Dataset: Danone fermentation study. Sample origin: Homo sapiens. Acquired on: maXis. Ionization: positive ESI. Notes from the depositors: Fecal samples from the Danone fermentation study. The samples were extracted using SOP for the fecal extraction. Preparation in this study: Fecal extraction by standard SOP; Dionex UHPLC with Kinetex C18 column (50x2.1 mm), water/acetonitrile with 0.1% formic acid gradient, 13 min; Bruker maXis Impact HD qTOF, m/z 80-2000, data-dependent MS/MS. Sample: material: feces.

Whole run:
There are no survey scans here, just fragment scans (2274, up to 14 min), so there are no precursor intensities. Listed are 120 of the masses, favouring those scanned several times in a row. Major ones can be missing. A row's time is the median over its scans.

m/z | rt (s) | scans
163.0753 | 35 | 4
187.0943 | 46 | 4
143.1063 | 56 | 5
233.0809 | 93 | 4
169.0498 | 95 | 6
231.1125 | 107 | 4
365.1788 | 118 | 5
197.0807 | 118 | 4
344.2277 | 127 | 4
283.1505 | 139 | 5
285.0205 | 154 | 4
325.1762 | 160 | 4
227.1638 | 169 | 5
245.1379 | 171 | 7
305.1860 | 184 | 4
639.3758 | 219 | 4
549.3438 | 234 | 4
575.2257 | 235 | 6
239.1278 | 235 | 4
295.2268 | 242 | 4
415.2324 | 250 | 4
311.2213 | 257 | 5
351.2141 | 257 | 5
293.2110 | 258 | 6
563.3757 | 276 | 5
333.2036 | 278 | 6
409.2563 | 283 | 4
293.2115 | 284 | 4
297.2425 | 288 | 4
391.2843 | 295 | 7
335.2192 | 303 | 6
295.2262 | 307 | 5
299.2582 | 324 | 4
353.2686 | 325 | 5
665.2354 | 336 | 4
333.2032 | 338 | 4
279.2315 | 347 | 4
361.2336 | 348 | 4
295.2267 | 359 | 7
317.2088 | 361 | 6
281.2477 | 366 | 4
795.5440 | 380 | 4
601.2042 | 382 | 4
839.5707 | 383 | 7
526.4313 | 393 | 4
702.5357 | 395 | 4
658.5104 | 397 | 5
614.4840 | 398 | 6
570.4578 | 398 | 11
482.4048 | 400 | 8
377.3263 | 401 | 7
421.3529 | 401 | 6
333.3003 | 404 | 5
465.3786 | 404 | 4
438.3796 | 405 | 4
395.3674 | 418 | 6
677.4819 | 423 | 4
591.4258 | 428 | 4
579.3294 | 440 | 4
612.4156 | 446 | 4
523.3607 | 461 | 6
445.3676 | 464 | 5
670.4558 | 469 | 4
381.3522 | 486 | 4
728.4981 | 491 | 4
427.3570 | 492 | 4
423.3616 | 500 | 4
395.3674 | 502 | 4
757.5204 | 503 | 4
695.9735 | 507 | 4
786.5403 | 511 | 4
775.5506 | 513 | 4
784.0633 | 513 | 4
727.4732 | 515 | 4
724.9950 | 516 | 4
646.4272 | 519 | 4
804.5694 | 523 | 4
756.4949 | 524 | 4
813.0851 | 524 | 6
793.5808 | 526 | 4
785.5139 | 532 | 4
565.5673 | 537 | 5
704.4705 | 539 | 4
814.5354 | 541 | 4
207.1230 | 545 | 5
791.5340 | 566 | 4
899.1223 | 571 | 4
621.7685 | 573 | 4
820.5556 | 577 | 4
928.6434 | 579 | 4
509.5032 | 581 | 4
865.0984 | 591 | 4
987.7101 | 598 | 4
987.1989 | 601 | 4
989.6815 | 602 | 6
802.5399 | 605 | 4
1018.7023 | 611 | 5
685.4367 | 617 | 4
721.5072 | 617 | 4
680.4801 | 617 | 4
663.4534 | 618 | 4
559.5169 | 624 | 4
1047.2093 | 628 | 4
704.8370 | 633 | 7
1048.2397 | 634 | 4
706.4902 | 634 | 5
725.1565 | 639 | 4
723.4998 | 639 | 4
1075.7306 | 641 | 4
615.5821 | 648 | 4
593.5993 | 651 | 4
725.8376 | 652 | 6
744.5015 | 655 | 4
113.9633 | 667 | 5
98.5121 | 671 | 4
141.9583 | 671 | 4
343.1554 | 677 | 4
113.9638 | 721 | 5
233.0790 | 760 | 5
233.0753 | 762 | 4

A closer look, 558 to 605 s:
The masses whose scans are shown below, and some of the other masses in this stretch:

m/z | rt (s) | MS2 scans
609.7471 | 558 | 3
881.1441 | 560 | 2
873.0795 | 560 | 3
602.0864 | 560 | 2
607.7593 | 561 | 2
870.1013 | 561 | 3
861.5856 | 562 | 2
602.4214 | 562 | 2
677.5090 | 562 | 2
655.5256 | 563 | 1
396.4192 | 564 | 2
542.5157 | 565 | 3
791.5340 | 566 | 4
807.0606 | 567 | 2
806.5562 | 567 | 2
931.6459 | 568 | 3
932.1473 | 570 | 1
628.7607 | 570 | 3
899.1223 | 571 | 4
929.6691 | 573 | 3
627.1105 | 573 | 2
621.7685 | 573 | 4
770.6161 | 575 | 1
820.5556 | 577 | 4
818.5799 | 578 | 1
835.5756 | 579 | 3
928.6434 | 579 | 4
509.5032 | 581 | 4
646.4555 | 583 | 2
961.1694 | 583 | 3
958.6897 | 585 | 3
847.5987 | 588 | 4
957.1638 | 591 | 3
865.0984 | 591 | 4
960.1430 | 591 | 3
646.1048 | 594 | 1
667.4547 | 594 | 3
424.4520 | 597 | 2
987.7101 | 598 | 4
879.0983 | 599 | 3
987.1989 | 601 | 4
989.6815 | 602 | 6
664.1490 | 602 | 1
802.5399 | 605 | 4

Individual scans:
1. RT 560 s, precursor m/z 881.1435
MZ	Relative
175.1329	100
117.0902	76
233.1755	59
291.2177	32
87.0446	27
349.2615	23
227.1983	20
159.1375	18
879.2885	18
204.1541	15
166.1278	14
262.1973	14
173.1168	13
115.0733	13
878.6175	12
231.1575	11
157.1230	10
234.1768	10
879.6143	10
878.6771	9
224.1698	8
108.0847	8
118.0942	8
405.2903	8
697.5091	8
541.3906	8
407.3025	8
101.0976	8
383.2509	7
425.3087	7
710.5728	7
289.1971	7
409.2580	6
Small ions: 173.1168 C9H17O3+, 159.1375 C9H19O2+, 87.0446 C4H7O2+.

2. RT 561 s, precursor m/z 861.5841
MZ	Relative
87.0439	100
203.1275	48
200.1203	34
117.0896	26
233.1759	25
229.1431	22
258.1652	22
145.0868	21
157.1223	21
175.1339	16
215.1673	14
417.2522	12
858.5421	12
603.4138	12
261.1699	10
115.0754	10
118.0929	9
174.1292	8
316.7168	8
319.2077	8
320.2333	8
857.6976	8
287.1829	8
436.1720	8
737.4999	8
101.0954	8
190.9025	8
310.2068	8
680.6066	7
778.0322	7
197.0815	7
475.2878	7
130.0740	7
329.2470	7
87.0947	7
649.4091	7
Small ions: 157.1223 C9H17O2+, 115.0754 C6H11O2+, 87.0439 C4H7O2+.

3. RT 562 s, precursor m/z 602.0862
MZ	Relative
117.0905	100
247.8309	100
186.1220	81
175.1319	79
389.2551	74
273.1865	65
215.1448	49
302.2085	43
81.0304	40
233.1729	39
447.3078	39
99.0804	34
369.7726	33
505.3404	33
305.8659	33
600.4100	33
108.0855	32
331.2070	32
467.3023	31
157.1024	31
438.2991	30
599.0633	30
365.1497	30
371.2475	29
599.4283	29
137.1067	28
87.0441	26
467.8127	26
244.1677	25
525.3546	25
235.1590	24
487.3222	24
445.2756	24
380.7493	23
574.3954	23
Small ions: 137.1067 C8H13N2+, 99.0804 C6H11O+, 87.0441 C4H7O2+.

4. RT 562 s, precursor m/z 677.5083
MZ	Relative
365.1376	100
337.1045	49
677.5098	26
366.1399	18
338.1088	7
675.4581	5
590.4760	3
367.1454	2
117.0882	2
Ion formula probably C37H70N2NaO7+.

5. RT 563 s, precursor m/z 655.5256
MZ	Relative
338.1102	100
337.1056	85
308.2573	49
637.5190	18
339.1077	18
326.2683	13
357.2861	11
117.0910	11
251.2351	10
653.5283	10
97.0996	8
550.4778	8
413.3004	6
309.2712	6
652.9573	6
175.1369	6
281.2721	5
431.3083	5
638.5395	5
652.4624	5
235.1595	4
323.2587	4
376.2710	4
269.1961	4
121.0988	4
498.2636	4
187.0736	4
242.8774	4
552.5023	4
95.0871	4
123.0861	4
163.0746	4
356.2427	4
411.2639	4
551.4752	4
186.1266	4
Assigned ions: 326.2683 C19H36NO3+, 308.2573 C19H34NO2+. Ion formula probably C37H71N2O7+.

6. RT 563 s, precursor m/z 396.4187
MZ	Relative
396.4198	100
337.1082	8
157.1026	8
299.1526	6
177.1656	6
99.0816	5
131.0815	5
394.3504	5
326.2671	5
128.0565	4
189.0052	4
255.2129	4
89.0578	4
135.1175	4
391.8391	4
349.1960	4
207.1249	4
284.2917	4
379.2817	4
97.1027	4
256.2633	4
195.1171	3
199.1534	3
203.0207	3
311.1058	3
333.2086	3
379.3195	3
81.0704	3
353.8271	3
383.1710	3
Ion formula probably C26H54NO+. This scan alone may not settle the call.

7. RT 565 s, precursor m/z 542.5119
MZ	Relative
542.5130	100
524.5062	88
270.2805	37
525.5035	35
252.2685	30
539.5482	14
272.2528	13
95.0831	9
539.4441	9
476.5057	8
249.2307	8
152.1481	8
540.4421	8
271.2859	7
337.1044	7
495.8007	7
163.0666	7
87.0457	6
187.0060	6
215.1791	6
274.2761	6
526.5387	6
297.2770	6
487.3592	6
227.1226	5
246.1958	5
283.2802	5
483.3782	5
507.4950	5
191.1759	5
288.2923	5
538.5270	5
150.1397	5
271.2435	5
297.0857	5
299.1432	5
Fragment formulas: 297.2770 C19H37O2+, 252.2685 C17H34N+, 215.1791 C16H23+. Ion formula probably C33H68NO4+.

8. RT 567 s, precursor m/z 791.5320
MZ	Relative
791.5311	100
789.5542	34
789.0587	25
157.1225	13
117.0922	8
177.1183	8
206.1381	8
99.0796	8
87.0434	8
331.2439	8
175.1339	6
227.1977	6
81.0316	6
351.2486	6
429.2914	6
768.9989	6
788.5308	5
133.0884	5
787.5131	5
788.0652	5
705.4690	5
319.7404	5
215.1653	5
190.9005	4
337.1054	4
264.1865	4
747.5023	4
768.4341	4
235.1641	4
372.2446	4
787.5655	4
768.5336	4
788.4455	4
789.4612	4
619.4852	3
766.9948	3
Small ions: 157.1225 C9H17O2+, 87.0434 C4H7O2+.

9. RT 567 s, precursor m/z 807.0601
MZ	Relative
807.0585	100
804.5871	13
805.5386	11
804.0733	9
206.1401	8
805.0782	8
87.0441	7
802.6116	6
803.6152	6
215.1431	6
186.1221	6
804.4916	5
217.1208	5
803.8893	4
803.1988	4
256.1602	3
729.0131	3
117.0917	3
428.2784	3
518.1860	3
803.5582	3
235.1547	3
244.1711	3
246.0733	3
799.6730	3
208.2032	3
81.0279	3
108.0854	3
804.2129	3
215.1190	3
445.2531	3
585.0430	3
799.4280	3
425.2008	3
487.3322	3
Precursor loses C6H6 to 729.0131. Small ions: 87.0441 C4H7O2+.

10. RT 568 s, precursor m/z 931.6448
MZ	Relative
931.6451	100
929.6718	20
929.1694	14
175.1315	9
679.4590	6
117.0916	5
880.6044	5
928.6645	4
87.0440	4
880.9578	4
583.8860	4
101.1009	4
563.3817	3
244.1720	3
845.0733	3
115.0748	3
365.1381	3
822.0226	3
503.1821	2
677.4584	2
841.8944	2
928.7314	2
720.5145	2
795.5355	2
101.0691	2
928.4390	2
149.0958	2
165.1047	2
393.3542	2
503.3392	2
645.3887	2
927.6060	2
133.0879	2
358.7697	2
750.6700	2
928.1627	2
Small ions: 149.0958 C10H13O+, 87.0440 C4H7O2+.

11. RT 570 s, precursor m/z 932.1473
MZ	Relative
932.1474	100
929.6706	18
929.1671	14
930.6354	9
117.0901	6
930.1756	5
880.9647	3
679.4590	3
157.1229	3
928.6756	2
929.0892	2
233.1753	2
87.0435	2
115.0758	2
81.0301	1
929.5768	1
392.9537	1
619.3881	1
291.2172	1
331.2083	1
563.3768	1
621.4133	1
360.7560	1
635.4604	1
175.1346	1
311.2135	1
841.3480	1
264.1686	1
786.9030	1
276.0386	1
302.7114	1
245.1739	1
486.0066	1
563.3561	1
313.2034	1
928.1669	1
Small ions: 115.0758 C6H11O2+, 87.0435 C4H7O2+.

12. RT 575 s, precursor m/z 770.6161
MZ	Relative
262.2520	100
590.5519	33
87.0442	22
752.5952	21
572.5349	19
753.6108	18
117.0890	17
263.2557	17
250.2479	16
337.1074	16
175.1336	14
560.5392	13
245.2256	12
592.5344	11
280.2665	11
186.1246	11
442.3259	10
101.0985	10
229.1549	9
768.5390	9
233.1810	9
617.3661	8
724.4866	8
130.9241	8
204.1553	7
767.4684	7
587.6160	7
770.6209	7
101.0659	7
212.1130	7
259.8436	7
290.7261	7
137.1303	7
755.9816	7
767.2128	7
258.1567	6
C44H84NO9+; most likely C44H83NO9 as [M+H]+. No structure assigned. This scan alone may not settle the call.

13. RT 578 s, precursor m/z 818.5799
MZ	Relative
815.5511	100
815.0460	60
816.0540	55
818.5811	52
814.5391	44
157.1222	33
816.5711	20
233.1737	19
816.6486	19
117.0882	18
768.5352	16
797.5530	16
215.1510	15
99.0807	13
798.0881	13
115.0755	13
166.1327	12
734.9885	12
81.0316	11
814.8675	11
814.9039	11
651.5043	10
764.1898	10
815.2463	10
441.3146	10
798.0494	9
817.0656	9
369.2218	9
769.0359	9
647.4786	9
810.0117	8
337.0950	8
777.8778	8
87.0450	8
Small ions: 157.1222 C9H17O2+, 115.0755 C6H11O2+, 99.0807 C6H11O+.

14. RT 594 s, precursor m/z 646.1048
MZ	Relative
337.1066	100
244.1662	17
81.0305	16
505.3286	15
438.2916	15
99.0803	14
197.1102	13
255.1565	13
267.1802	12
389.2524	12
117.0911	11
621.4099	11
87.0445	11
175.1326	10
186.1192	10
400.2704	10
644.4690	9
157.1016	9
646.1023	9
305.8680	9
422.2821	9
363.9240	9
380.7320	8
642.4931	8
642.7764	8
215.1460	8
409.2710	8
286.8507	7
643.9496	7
Small ions: 157.1016 C12H13+, 117.0911 C6H13O2+, 99.0803 C6H11O+, 87.0445 C4H7O2+.

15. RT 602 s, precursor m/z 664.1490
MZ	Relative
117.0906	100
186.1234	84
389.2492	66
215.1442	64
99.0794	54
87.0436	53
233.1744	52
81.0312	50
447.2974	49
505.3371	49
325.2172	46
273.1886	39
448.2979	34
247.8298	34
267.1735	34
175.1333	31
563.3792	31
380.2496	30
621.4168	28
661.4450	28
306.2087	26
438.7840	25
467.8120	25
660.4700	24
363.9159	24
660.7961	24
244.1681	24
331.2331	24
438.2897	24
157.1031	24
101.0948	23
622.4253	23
Small ions: 117.0906 C6H13O2+, 87.0436 C4H7O2+.

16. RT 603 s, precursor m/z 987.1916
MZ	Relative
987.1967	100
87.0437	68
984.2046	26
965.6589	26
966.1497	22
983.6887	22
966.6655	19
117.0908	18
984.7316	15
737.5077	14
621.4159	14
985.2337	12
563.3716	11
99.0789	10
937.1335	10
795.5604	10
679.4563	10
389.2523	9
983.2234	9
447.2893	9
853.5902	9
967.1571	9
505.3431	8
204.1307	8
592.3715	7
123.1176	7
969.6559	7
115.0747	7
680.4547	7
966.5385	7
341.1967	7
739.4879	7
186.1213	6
Small ions: 117.0908 C6H13O2+, 87.0437 C4H7O2+.

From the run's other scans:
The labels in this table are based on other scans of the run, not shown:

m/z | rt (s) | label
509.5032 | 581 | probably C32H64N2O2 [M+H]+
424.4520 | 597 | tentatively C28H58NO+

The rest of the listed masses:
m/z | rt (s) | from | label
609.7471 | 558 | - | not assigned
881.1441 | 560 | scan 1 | not assigned
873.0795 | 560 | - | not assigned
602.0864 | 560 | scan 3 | not assigned
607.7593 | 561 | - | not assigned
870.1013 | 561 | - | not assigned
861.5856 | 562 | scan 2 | not assigned
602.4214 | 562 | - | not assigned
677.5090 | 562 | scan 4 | tentatively C37H70N2NaO7+
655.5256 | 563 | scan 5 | tentatively C37H71N2O7+
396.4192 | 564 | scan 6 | tentatively C26H54NO+
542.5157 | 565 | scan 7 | tentatively C33H68NO4+
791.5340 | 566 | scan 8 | not assigned
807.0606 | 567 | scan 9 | not assigned
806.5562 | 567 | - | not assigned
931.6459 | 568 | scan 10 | not assigned
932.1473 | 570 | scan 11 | not assigned
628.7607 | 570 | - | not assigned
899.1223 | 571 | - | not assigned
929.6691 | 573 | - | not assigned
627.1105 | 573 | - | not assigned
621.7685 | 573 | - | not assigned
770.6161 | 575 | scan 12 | probably C44H83NO9 [M+H]+
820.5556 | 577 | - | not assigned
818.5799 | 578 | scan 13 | not assigned
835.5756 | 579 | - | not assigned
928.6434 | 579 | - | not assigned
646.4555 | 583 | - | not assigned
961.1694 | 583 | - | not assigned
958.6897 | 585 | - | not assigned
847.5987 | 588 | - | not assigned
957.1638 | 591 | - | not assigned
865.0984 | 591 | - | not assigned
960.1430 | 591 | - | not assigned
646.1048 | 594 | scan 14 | not assigned
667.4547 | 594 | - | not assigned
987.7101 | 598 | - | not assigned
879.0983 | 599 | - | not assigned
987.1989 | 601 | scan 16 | not assigned
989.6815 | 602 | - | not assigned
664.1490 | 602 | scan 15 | not assigned
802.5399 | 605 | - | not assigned